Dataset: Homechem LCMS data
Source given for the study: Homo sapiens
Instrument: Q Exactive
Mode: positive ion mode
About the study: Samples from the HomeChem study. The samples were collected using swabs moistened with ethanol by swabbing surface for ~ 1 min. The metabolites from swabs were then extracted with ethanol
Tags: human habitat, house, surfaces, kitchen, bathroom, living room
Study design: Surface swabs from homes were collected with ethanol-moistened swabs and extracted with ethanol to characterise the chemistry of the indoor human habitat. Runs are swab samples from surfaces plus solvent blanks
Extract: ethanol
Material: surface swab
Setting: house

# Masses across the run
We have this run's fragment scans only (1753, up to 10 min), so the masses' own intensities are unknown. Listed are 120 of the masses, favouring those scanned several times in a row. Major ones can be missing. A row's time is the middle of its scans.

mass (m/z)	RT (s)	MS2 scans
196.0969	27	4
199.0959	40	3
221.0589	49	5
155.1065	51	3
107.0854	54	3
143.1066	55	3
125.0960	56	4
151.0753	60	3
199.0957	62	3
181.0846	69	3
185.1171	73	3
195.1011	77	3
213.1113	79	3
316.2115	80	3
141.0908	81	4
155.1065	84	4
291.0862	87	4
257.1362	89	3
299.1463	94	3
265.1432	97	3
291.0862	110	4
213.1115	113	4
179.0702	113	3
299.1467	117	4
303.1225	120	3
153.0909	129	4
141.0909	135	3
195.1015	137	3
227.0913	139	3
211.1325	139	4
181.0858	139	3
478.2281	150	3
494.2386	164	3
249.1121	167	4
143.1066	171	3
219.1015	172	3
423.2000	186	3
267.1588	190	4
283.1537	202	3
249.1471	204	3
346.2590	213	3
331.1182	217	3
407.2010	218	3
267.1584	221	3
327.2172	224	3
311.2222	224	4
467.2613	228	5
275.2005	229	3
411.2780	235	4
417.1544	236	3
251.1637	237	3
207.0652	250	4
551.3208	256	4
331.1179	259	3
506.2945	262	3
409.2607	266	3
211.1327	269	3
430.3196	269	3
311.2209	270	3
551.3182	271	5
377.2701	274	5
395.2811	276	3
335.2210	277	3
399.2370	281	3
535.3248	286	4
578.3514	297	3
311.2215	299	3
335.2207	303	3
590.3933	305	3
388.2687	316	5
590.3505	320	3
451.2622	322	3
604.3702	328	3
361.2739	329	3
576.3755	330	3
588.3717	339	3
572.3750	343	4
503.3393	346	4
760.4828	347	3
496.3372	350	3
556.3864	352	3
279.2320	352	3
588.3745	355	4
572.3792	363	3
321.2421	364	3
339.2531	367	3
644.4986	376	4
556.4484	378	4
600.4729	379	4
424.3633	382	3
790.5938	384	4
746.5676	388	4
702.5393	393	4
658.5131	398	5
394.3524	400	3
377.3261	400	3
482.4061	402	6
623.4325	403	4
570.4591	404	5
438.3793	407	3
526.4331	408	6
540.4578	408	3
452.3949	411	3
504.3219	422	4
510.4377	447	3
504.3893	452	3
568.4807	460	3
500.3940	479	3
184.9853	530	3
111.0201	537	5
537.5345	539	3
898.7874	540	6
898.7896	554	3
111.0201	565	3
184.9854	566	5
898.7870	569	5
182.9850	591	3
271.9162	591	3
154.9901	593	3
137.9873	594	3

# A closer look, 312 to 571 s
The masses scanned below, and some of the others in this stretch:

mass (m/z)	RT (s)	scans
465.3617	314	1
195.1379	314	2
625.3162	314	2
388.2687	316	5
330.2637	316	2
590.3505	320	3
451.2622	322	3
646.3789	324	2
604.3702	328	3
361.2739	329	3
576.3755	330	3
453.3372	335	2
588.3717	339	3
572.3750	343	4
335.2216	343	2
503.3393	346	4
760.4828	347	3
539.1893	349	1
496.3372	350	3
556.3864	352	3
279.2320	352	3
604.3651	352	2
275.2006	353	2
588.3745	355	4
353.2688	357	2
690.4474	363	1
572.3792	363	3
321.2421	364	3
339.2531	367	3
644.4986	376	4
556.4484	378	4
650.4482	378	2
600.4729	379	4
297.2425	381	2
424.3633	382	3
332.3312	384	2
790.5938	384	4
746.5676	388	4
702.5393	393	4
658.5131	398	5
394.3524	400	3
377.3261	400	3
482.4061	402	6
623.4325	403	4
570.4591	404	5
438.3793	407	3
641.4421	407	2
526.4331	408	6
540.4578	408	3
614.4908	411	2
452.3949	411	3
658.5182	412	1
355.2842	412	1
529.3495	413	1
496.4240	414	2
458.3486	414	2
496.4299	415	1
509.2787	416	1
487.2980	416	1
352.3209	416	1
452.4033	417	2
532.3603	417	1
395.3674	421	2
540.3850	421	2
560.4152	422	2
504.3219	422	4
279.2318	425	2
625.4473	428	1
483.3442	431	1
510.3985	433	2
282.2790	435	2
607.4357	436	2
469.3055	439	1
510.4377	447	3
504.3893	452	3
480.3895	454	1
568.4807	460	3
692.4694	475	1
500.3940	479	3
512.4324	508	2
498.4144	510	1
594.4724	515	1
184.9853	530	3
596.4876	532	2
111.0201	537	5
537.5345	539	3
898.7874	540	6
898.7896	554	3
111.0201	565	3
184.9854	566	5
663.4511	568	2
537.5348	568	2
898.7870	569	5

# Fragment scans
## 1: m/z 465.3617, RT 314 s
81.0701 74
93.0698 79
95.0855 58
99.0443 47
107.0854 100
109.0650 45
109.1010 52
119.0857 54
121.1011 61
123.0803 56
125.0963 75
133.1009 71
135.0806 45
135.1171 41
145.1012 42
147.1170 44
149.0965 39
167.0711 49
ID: Small ions: 149.0965 C10H13O+, 147.1170 C11H15+, 145.1012 C11H13+, 135.1171 C10H15+, 119.0857 C9H11+, 109.1010 C8H13+, 109.0650 C7H9O+, 107.0854 C8H11+, 99.0443 C5H7O2+, 95.0855 C7H11+, 93.0698 C7H9+, 81.0701 C6H9+.

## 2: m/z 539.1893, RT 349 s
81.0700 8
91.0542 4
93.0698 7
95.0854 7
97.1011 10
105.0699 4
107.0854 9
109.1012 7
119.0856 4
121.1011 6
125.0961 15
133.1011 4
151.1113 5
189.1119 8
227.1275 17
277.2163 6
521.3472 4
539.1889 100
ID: Likely formula C27H32O10 ([M+Na]+, ion C27H32NaO10+). Likely class: Benzene and substituted derivatives. Another ion of the same compound would help confirm this.
Peak assignments:
81.0700 = C6H9+
91.0542 = C7H7+
93.0698 = C7H9+
95.0854 = C7H11+
97.1011 = C7H13+
105.0699 = C8H9+
107.0854 = C8H11+
109.1012 = C8H13+
119.0856 = C9H11+
151.1113 = C10H15O+
189.1119 = C9H17O4+
227.1275 = C12H19O4+
539.1889 = precursor

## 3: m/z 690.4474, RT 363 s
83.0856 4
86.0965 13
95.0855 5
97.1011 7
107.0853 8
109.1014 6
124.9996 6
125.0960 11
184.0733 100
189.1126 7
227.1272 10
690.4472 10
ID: Formula only (level 4): ion C39H65NO7P+; adduct uncertain.
Peak assignments:
83.0856 = C6H11+
86.0965 = C5H12N+
95.0855 = C7H11+
97.1011 = C7H13+
107.0853 = C8H11+
109.1014 = C8H13+
124.9996 = C2H6O4P+
184.0733 = C5H15NO4P+
189.1126 = C9H17O4+
227.1272 = C12H19O4+
690.4472 = precursor

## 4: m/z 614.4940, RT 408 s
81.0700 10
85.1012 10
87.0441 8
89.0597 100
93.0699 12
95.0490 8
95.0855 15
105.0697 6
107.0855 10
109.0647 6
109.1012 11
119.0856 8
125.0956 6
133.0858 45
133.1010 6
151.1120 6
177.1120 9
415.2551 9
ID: Small ions: 151.1120 C10H15O+, 119.0856 C9H11+, 109.1012 C8H13+, 109.0647 C7H9O+, 107.0855 C8H11+, 105.0697 C8H9+, 95.0855 C7H11+, 95.0490 C6H7O+, 93.0699 C7H9+, 89.0597 C4H9O2+, 87.0441 C4H7O2+, 85.1012 C6H13+, 81.0700 C6H9+. Often a marker: 89.0597 (polyethylene glycol unit); isomers are possible.

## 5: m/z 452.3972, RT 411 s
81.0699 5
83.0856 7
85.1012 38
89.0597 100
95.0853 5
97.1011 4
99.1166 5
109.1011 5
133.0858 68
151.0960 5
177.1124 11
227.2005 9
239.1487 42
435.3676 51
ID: Tentatively CCCCCCCCCCCCCCOCCOCCOCCOCCOCCO or a related isomer (C24H50O6, [M+NH4]+). Likely class: Organooxygen compounds.
Peak assignments:
81.0699 = C6H9+
83.0856 = C6H11+
85.1012 = C6H13+
95.0853 = C7H11+
97.1011 = C7H13+
99.1166 = C7H15+
109.1011 = C8H13+
151.0960 = C6H15O4+
227.2005 = C14H27O2+
239.1487 = C10H23O6+
435.3676 = C24H51O6+ (loss of NH3)

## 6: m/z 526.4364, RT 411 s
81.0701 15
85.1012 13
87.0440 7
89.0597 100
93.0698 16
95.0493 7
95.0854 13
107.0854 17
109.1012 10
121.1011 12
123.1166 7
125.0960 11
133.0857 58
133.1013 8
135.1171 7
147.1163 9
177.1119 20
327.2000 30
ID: Small ions: 147.1163 C11H15+, 135.1171 C10H15+, 123.1166 C9H15+, 109.1012 C8H13+, 107.0854 C8H11+, 95.0854 C7H11+, 95.0493 C6H7O+, 93.0698 C7H9+, 89.0597 C4H9O2+, 87.0440 C4H7O2+, 85.1012 C6H13+, 81.0701 C6H9+. Often a marker: 89.0597 (polyethylene glycol unit); isomers are possible.

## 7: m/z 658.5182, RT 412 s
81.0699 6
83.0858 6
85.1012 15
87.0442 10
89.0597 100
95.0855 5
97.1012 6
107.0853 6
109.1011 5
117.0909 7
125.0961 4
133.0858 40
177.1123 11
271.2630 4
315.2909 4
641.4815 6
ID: Small ions: 117.0909 C6H13O2+, 107.0853 C8H11+, 97.1012 C7H13+, 89.0597 C4H9O2+, 87.0442 C4H7O2+, 85.1012 C6H13+, 83.0858 C6H11+, 81.0699 C6H9+. Often a marker: 89.0597 (polyethylene glycol unit); isomers are possible.

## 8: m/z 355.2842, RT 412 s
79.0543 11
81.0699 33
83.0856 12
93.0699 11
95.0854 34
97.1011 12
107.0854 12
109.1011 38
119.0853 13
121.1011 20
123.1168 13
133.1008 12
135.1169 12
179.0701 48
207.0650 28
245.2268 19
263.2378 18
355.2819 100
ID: Composition C21H39O4+; not identified further.
Peak assignments:
79.0543 = C6H7+
81.0699 = C6H9+
83.0856 = C6H11+
93.0699 = C7H9+
95.0854 = C7H11+
97.1011 = C7H13+
107.0854 = C8H11+
109.1011 = C8H13+
119.0853 = C9H11+
123.1168 = C9H15+
135.1169 = C10H15+
245.2268 = C18H29+
263.2378 = C18H31O+ (loss of C3H8O3)
355.2819 = precursor

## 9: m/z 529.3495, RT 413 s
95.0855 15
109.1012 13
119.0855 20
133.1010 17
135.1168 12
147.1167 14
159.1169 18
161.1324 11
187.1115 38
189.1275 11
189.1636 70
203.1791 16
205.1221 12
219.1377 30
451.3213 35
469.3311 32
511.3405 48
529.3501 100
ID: Ion formula probably C30H50NaO6+. This scan alone may not settle the call.
Peak assignments:
95.0855 = C7H11+
109.1012 = C8H13+
119.0855 = C9H11+
135.1168 = C10H15+
147.1167 = C11H15+
159.1169 = C12H15+
161.1324 = C12H17+
187.1115 = C13H15O+
189.1275 = C13H17O+
189.1636 = C14H21+
203.1791 = C15H23+
205.1221 = C13H17O2+
219.1377 = C14H19O2+
451.3213 = C30H43O3+
469.3311 = C30H45O4+
511.3405 = C30H48NaO5+ (loss of H2O)
529.3501 = precursor

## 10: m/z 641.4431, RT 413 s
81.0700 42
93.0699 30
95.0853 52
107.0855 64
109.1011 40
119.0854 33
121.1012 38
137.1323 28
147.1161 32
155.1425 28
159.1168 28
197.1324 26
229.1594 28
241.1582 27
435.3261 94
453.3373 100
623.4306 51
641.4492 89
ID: Neutral losses: H2O to 623.4306. Ranked ion formulas (unconfirmed): C39H61O7+, score 0.61; C38H62N2O4P+, score 0.15. If right, neutral C39H60O7, [M+H]+. Under C39H61O7+: assigned ions: 623.4306 C39H59O6+, 453.3373 C30H45O3+, 435.3261 C30H43O2+, 241.1582 C17H21O+, 229.1594 C16H21O+, 197.1324 C15H17+, 159.1168 C12H15+, 155.1425 C10H19O+, 147.1161 C11H15+, 137.1323 C10H17+, 119.0854 C9H11+, 109.1011 C8H13+, 107.0855 C8H11+, 95.0853 C7H11+, 93.0699 C7H9+, 81.0700 C6H9+. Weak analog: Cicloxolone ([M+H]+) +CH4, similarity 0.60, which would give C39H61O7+.

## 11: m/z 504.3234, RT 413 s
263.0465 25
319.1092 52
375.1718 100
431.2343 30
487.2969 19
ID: Tentatively CC(C)(C)c1cc2c(c(C(C)(C)C)c1)OP(=O)(O)Oc1c(cc(C(C)(C)C)cc1C(C)(C)C)C2 (C29H43O4P, [M+NH4]+).
Peak assignments:
263.0465 = C13H12O4P+
319.1092 = C17H20O4P+
375.1718 = C21H28O4P+
431.2343 = C25H36O4P+ (loss of C4H11N)
487.2969 = C29H44O4P+ (loss of NH3)
Candidates for C29H43O4P [M+NH4]+, with the chance of each:
CC(C)(C)c1cc2c(c(C(C)(C)C)c1)OP(=O)(O)Oc1c(cc(C(C)(C)C)cc1C(C)(C)C)C2: 0.63
not listed: 0.37

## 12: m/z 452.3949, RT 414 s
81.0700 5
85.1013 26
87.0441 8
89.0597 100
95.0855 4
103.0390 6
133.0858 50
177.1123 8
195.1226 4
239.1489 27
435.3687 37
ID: Likely CCCCCCCCCCCCCCOCCOCCOCCOCCOCCO or a close isomer (C24H50O6, [M+NH4]+). Likely class: Organooxygen compounds.
Peak assignments:
81.0700 = C6H9+
85.1013 = C6H13+
87.0441 = C4H7O2+
95.0855 = C7H11+
103.0390 = C4H7O3+
195.1226 = C8H19O5+
239.1489 = C10H23O6+
435.3687 = C24H51O6+ (loss of NH3)

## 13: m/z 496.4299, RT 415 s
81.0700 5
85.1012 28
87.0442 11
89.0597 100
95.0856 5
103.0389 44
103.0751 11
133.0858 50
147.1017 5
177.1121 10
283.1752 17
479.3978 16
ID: Small ions: 103.0751 C5H11O2+, 103.0389 C4H7O3+, 95.0856 C7H11+, 89.0597 C4H9O2+, 87.0442 C4H7O2+, 85.1012 C6H13+. Often a marker: 89.0597 (polyethylene glycol unit); isomers are possible.

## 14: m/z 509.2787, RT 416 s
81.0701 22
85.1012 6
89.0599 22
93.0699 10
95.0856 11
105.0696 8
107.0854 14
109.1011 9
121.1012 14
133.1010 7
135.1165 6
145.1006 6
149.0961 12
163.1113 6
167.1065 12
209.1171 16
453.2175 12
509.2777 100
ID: Ion formula probably C29H43NaO4P+. Another ion of the same compound would help confirm this.
Peak assignments:
81.0701 = C6H9+
85.1012 = C6H13+
93.0699 = C7H9+
95.0856 = C7H11+
105.0696 = C8H9+
107.0854 = C8H11+
109.1011 = C8H13+
135.1165 = C10H15+
145.1006 = C11H13+
149.0961 = C10H13O+
163.1113 = C11H15O+
453.2175 = C25H35NaO4P+ (loss of C4H8)
509.2777 = precursor

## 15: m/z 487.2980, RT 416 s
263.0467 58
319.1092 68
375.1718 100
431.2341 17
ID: Tentatively CC(C)(C)c1cc2c(c(C(C)(C)C)c1)OP(=O)(O)Oc1c(cc(C(C)(C)C)cc1C(C)(C)C)C2 (C29H43O4P, [M+H]+). Likely class: Organic phosphoric acids and derivatives.
Peak assignments:
263.0467 = C13H12O4P+
319.1092 = C17H20O4P+
375.1718 = C21H28O4P+
431.2341 = C25H36O4P+ (loss of C4H8)
Candidates for C29H43O4P [M+H]+, with the chance of each:
CC(C)(C)c1cc2c(c(C(C)(C)C)c1)OP(=O)(O)Oc1c(cc(C(C)(C)C)cc1C(C)(C)C)C2: 0.54
CC(C)(C)c1ccc2c(C(C)(C)C)c1Cc1c(C(C)(C)C)ccc(c1C(C)(C)C)OP(=O)(O)O2: 0.04
COP1(=O)Oc2c(cc(C(C)(C)C)cc2C(C)(C)C)-c2cc(C(C)(C)C)cc(C(C)(C)C)c2O1: 0.04
CC(C)(C)c1cc2c(c(C(C)(C)C)c1)Cc1c(cc(C(C)(C)C)cc1C(C)(C)C)OP(=O)(O)O2: 0.04
not listed: 0.34

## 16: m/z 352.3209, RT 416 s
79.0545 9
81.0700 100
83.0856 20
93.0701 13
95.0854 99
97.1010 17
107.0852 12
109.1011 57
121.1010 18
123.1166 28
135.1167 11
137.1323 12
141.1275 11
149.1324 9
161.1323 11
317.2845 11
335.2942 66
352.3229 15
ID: A weak lead: FA 22:3, C22H38O2, [M+NH4]+.
Peak assignments:
79.0545 = C6H7+
81.0700 = C6H9+
83.0856 = C6H11+
93.0701 = C7H9+
95.0854 = C7H11+
97.1010 = C7H13+
107.0852 = C8H11+
109.1011 = C8H13+
123.1166 = C9H15+
135.1167 = C10H15+
137.1323 = C10H17+
141.1275 = C9H17O+
149.1324 = C11H17+
161.1323 = C12H17+
317.2845 = C22H37O+ (loss of H2O + NH3)
335.2942 = C22H39O2+ (loss of NH3)
352.3229 = precursor

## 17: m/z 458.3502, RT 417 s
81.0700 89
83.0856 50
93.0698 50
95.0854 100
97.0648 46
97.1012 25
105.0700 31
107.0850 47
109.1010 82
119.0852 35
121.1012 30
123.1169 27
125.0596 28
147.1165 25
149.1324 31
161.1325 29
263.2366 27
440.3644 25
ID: Small ions: 161.1325 C12H17+, 149.1324 C11H17+, 147.1165 C11H15+, 125.0596 C7H9O2+, 123.1169 C9H15+, 119.0852 C9H11+, 109.1010 C8H13+, 107.0850 C8H11+, 105.0700 C8H9+, 97.1012 C7H13+, 97.0648 C6H9O+, 95.0854 C7H11+, 93.0698 C7H9+, 83.0856 C6H11+, 81.0700 C6H9+.

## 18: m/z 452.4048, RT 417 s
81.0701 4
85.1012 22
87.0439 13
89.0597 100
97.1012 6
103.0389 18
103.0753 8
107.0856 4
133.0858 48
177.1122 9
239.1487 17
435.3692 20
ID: Small ions: 103.0753 C5H11O2+, 103.0389 C4H7O3+, 97.1012 C7H13+, 89.0597 C4H9O2+, 87.0439 C4H7O2+, 85.1012 C6H13+. Often a marker: 89.0597 (polyethylene glycol unit); isomers are possible.

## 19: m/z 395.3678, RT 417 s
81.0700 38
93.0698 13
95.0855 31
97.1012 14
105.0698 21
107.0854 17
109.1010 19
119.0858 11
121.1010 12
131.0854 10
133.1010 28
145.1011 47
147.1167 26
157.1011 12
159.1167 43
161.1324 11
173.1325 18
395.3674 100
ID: Likely formula C29H50O2 ([M+H-2H2O]+, ion C29H47+). Likely class: Steroids and steroid derivatives.
Peak assignments:
81.0700 = C6H9+
93.0698 = C7H9+
95.0855 = C7H11+
97.1012 = C7H13+
105.0698 = C8H9+
107.0854 = C8H11+
109.1010 = C8H13+
119.0858 = C9H11+
131.0854 = C10H11+
145.1011 = C11H13+
147.1167 = C11H15+
157.1011 = C12H13+
159.1167 = C12H15+
161.1324 = C12H17+
173.1325 = C13H17+
395.3674 = precursor

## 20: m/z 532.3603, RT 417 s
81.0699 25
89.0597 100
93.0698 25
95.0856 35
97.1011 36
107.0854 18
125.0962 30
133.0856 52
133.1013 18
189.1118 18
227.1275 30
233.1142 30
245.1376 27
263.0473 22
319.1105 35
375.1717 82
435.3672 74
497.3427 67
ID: Small ions: 107.0854 C8H11+, 97.1011 C7H13+, 95.0856 C7H11+, 93.0698 C7H9+, 89.0597 C4H9O2+, 81.0699 C6H9+. Often a marker: 89.0597 (polyethylene glycol unit); isomers are possible.

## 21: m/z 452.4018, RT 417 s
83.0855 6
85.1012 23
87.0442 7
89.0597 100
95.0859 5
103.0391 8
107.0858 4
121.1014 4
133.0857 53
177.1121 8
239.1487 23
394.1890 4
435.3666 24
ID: Small ions: 103.0391 C4H7O3+, 89.0597 C4H9O2+, 87.0442 C4H7O2+, 85.1012 C6H13+, 83.0855 C6H11+. Often a marker: 89.0597 (polyethylene glycol unit); isomers are possible.

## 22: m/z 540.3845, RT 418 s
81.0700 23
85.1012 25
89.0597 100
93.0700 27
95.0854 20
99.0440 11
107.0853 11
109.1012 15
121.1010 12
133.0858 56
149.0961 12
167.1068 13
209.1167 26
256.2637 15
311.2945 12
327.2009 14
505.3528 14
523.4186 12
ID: Small ions: 167.1068 C10H15O2+, 149.0961 C10H13O+, 109.1012 C8H13+, 107.0853 C8H11+, 99.0440 C5H7O2+, 95.0854 C7H11+, 93.0700 C7H9+, 89.0597 C4H9O2+, 85.1012 C6H13+, 81.0700 C6H9+. Often a marker: 89.0597 (polyethylene glycol unit); isomers are possible.

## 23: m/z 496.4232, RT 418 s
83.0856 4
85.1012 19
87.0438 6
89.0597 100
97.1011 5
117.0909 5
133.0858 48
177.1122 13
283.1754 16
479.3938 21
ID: Tentatively 3,6,9,12,15,18-Hexaoxadotriacontan-1-ol, CCCCCCCCCCCCCCOCCOCCOCCOCCOCCOCCO or a related isomer (C26H54O7, [M+NH4]+). Likely class: Organooxygen compounds.
Peak assignments:
83.0856 = C6H11+
85.1012 = C6H13+
87.0438 = C4H7O2+
97.1011 = C7H13+
117.0909 = C6H13O2+
283.1754 = C12H27O7+
479.3938 = C26H55O7+ (loss of NH3)

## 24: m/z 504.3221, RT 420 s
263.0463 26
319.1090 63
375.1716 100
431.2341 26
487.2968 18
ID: Tentatively CC(C)(C)c1cc2c(c(C(C)(C)C)c1)OP(=O)(O)Oc1c(cc(C(C)(C)C)cc1C(C)(C)C)C2 (C29H43O4P, [M+NH4]+).
Peak assignments:
263.0463 = C13H12O4P+
319.1090 = C17H20O4P+
375.1716 = C21H28O4P+
431.2341 = C25H36O4P+ (loss of C4H11N)
487.2968 = C29H44O4P+ (loss of NH3)
Candidates for C29H43O4P [M+NH4]+, with the chance of each:
CC(C)(C)c1cc2c(c(C(C)(C)C)c1)OP(=O)(O)Oc1c(cc(C(C)(C)C)cc1C(C)(C)C)C2: 0.63
not listed: 0.37

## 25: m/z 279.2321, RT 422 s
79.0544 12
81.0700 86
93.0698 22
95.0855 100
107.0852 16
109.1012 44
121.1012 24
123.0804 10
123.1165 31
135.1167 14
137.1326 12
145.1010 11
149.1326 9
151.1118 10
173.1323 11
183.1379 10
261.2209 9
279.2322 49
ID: Likely the lipid FA 18:3 (C18H30O2, [M+H]+).
Peak assignments:
79.0544 = C6H7+
81.0700 = C6H9+
93.0698 = C7H9+
95.0855 = C7H11+
107.0852 = C8H11+
109.1012 = C8H13+
123.1165 = C9H15+
135.1167 = C10H15+
137.1326 = C10H17+
145.1010 = C11H13+
149.1326 = C11H17+
151.1118 = C10H15O+
183.1379 = C11H19O2+ (loss of C7H12)
261.2209 = C18H29O+ (loss of H2O)
279.2322 = precursor

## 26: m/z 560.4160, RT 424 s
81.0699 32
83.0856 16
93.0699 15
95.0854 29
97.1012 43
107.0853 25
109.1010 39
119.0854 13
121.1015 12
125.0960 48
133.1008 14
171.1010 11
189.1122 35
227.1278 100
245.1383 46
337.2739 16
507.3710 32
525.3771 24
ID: Ion formula probably C30H58NO8+.
Peak assignments:
81.0699 = C6H9+
83.0856 = C6H11+
93.0699 = C7H9+
95.0854 = C7H11+
97.1012 = C7H13+
107.0853 = C8H11+
109.1010 = C8H13+
119.0854 = C9H11+
171.1010 = C9H15O3+
189.1122 = C9H17O4+
227.1278 = C12H19O4+
245.1383 = C12H21O5+
337.2739 = C21H37O3+
525.3771 = C30H53O7+ (loss of H2O + NH3)

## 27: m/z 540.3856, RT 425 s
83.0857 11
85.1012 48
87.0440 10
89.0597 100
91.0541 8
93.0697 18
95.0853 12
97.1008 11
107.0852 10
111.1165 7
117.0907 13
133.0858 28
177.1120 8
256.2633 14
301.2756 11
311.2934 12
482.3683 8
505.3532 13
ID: Small ions: 117.0907 C6H13O2+, 111.1165 C8H15+, 107.0852 C8H11+, 97.1008 C7H13+, 95.0853 C7H11+, 93.0697 C7H9+, 91.0541 C7H7+, 89.0597 C4H9O2+, 87.0440 C4H7O2+, 85.1012 C6H13+, 83.0857 C6H11+. Often a marker: 89.0597 (polyethylene glycol unit); isomers are possible.

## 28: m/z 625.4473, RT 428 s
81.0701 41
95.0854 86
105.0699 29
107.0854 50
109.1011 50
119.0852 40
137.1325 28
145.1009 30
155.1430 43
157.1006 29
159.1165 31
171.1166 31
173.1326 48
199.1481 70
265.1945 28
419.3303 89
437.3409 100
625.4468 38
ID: Composition C39H61O6+; not identified further.
Peak assignments:
81.0701 = C6H9+
95.0854 = C7H11+
105.0699 = C8H9+
107.0854 = C8H11+
109.1011 = C8H13+
119.0852 = C9H11+
137.1325 = C10H17+
145.1009 = C11H13+
155.1430 = C10H19O+
157.1006 = C12H13+
159.1165 = C12H15+
171.1166 = C13H15+
173.1326 = C13H17+
199.1481 = C15H19+
265.1945 = C20H25+
419.3303 = C30H43O+
437.3409 = C30H45O2+
625.4468 = precursor

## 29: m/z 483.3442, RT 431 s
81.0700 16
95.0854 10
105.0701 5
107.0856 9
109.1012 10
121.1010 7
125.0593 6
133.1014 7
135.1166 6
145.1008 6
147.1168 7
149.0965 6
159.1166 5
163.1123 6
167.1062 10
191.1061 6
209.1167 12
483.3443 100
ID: Ion formula probably C29H48NaO4+.
Peak assignments:
81.0700 = C6H9+
95.0854 = C7H11+
105.0701 = C8H9+
107.0856 = C8H11+
109.1012 = C8H13+
125.0593 = C7H9O2+
135.1166 = C10H15+
145.1008 = C11H13+
147.1168 = C11H15+
149.0965 = C10H13O+
159.1166 = C12H15+
163.1123 = C11H15O+
167.1062 = C10H15O2+
191.1061 = C12H15O2+
209.1167 = C12H17O3+
483.3443 = precursor
Candidates for C29H48O4 [M+Na]+, with the chance of each:
Lexacalcitol, C=C1C(=CC=C2CCCC3(C)C2CCC3C(C)OCCCC(O)(CC)CC)CC(O)CC1O: 0.25
not listed: 0.75

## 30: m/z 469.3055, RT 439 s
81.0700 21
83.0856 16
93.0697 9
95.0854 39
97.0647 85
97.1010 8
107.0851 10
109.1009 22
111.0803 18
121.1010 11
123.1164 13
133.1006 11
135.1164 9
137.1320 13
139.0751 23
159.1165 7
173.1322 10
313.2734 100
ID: Small ions: 173.1322 C13H17+, 159.1165 C12H15+, 137.1320 C10H17+, 135.1164 C10H15+, 123.1164 C9H15+, 111.0803 C7H11O+, 109.1009 C8H13+, 107.0851 C8H11+, 97.1010 C7H13+, 97.0647 C6H9O+, 95.0854 C7H11+, 93.0697 C7H9+, 83.0856 C6H11+, 81.0700 C6H9+.

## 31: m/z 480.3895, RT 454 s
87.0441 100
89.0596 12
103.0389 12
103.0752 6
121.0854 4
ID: Likely formula C25H50O7 ([M+NH4]+, ion C25H54NO7+).
Peak assignments:
87.0441 = C4H7O2+
103.0389 = C4H7O3+
103.0752 = C5H11O2+
Candidates for C25H50O7 [M+NH4]+, with the chance of each:
CCCCCCCCCCCCCCCOCCOCCOCCOCCOCC(=O)O: 0.08
CCCCCCCCCCCCCCCOC(=O)COCCOCCOCCOCCO (in silico): 0.03
CCCCCCCCCCCCCOCCOCCOCCOCCOCCC(=O)OC: 0.03
CCCCCCCCCCCCCOCCOCCOCCOCCOCCOC(C)=O: 0.03
not listed: 0.83

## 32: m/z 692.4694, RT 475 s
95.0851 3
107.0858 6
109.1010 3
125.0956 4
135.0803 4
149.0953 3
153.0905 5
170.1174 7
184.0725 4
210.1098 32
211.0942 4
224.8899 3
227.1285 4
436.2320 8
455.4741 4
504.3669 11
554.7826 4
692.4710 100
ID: Likely formula C37H67NO9 ([M+Na]+, ion C37H67NNaO9+). Likely class: Glycerolipids.
Peak assignments:
95.0851 = C7H11+
107.0858 = C8H11+
109.1010 = C8H13+
149.0953 = C10H13O+
153.0905 = C9H13O2+
170.1174 = C9H16NO2+
210.1098 = C9H17NNaO3+
211.0942 = C9H16NaO4+
227.1285 = C12H19O4+
436.2320 = C21H35NNaO7+
692.4710 = precursor
Candidates for C37H67NO9 [M+Na]+, with the chance of each:
CCCCCCCCCCCCCCCC(=O)OCC(COC(=O)CCCCCCCC(N)=O)OC(=O)CCCCCCCC(=O)O (in silico): 0.13
not listed: 0.87

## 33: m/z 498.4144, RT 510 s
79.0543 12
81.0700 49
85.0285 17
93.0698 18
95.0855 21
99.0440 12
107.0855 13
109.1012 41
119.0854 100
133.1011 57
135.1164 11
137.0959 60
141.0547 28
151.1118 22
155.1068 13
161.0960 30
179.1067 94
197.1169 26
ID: Ion formula probably C29H56NO5+.
Peak assignments:
79.0543 = C6H7+
81.0700 = C6H9+
85.0285 = C4H5O2+
93.0698 = C7H9+
95.0855 = C7H11+
99.0440 = C5H7O2+
107.0855 = C8H11+
109.1012 = C8H13+
119.0854 = C9H11+
135.1164 = C10H15+
137.0959 = C9H13O+
141.0547 = C7H9O3+
151.1118 = C10H15O+
155.1068 = C9H15O2+
161.0960 = C11H13O+
179.1067 = C11H15O2+
197.1169 = C11H17O3+

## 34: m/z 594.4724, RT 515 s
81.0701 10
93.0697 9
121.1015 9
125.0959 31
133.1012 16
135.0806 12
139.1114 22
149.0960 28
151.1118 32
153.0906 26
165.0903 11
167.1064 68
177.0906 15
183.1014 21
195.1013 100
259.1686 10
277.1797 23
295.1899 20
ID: Likely formula C35H60O6 ([M+NH4]+, ion C35H64NO6+).
Peak assignments:
81.0701 = C6H9+
93.0697 = C7H9+
139.1114 = C9H15O+
149.0960 = C10H13O+
151.1118 = C10H15O+
153.0906 = C9H13O2+
165.0903 = C10H13O2+
167.1064 = C10H15O2+
177.0906 = C11H13O2+
183.1014 = C10H15O3+
195.1013 = C11H15O3+
259.1686 = C17H23O2+
277.1797 = C17H25O3+
295.1899 = C17H27O4+

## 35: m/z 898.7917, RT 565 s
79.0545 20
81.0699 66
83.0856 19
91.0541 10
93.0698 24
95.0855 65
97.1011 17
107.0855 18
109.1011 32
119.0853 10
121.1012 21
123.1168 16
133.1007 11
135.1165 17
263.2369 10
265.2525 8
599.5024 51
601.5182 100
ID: Small ions: 135.1165 C10H15+, 123.1168 C9H15+, 119.0853 C9H11+, 109.1011 C8H13+, 107.0855 C8H11+, 97.1011 C7H13+, 95.0855 C7H11+, 93.0698 C7H9+, 91.0541 C7H7+, 83.0856 C6H11+, 81.0699 C6H9+, 79.0545 C6H7+.

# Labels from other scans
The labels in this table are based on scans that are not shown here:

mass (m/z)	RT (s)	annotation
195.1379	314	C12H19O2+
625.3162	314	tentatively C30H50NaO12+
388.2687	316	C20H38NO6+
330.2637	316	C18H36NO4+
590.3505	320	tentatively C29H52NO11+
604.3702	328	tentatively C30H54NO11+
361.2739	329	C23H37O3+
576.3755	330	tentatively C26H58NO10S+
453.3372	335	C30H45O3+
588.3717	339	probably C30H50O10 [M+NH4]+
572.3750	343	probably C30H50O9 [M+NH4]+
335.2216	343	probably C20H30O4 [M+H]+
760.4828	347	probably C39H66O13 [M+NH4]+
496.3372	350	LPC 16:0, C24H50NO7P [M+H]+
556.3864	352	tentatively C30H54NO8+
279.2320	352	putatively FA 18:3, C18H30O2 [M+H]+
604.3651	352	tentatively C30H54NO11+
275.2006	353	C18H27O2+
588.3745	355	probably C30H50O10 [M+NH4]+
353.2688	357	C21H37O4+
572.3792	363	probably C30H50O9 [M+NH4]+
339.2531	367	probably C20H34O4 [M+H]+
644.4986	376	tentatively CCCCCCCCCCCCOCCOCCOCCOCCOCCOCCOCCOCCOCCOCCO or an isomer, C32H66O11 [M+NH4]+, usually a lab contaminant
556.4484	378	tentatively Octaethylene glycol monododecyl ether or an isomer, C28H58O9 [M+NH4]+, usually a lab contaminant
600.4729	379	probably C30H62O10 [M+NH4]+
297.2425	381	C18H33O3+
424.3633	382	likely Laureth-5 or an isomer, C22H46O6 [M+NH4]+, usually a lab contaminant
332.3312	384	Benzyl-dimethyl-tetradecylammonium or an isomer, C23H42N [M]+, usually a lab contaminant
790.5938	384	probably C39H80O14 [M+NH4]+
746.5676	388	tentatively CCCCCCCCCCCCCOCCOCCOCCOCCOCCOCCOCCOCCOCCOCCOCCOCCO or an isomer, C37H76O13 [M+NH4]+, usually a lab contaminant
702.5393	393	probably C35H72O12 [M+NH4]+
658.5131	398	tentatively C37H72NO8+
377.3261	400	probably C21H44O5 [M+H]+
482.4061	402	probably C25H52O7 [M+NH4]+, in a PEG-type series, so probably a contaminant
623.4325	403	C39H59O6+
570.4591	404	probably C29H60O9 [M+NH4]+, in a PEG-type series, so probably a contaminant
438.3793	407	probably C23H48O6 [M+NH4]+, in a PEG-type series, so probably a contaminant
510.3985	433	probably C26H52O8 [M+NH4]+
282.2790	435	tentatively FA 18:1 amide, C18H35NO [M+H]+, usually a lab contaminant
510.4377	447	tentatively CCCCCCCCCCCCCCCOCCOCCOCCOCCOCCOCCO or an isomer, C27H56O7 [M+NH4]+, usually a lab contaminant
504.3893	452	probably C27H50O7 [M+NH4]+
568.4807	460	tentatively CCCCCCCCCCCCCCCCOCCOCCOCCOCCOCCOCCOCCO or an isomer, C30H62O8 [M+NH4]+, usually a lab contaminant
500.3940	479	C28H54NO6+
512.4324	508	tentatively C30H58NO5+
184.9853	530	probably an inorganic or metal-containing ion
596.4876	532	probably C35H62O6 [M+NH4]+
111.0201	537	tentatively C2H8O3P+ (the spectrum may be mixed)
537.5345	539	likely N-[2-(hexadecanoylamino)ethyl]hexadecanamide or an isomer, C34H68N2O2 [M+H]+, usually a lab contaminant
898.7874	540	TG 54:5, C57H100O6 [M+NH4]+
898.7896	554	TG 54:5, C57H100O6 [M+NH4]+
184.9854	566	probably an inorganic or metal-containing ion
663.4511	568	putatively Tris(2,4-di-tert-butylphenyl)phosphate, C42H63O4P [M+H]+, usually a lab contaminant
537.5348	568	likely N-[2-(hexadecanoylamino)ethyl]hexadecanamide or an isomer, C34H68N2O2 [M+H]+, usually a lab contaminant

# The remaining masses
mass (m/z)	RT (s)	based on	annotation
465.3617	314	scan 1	unknown
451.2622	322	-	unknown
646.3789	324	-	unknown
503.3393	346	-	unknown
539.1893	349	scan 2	probably C27H32O10 [M+Na]+
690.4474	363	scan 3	C39H65NO7P+
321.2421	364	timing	probably [M+H-H2O]+ of the molecule that gives 339.2531 (C20H34O4)
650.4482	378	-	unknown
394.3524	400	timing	probably [M+NH4]+ of the molecule that gives 377.3261 (C21H44O5)
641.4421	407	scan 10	unknown
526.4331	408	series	likely a PEG-type polymer or detergent, in a series with steps of C2H4O
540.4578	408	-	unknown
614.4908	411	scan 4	unknown
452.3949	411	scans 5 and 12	likely CCCCCCCCCCCCCCOCCOCCOCCOCCOCCO or an isomer, C24H50O6 [M+NH4]+, usually a lab contaminant
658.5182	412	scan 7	unknown
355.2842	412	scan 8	C21H39O4+
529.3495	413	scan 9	tentatively C30H50NaO6+
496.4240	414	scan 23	tentatively 3,6,9,12,15,18-Hexaoxadotriacontan-1-ol or an isomer, C26H54O7 [M+NH4]+, usually a lab contaminant
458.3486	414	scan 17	unknown
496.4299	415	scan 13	unknown
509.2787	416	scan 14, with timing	probably [M+Na]+ of the molecule that gives 487.2980 (C29H43O4P), usually a lab contaminant
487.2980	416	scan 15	tentatively CC(C)(C)c1cc2c(c(C(C)(C)C)c1)OP(=O)(O)Oc1c(cc(C(C)(C)C)cc1C(C)(C)C)C2, C29H43O4P [M+H]+, usually a lab contaminant
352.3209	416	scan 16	tentatively FA 22:3, C22H38O2 [M+NH4]+
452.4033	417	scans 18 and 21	unknown
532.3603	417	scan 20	unknown
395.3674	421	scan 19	probably C29H50O2 [M+H-2H2O]+
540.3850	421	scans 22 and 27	unknown
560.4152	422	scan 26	tentatively C30H58NO8+
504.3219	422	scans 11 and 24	tentatively CC(C)(C)c1cc2c(c(C(C)(C)C)c1)OP(=O)(O)Oc1c(cc(C(C)(C)C)cc1C(C)(C)C)C2, C29H43O4P [M+NH4]+, usually a lab contaminant
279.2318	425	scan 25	likely FA 18:3, C18H30O2 [M+H]+
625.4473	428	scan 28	C39H61O6+
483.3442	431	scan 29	tentatively C29H48NaO4+
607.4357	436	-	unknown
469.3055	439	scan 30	unknown
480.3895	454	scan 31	probably C25H50O7 [M+NH4]+
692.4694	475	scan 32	probably C37H67NO9 [M+Na]+
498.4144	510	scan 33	tentatively C29H56NO5+
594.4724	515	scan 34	probably C35H60O6 [M+NH4]+
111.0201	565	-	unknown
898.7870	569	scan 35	unknown

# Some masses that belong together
- At 367 s, 2 masses probably come from one molecule, C20H34O4: 339.2531 [M+H]+ and 321.2421 [M+H-H2O]+.
- At 400 s, 2 masses probably come from one molecule, C21H44O5: 377.3261 [M+H]+ and 394.3524 [M+NH4]+.
- At 416 s, 2 masses probably come from one molecule, tentatively CC(C)(C)c1cc2c(c(C(C)(C)C)c1)OP(=O)(O)Oc1c(cc(C(C)(C)C)cc1C(C)(C)C)C2 (C29H43O4P), usually a lab contaminant: 487.2980 [M+H]+ and 509.2787 [M+Na]+.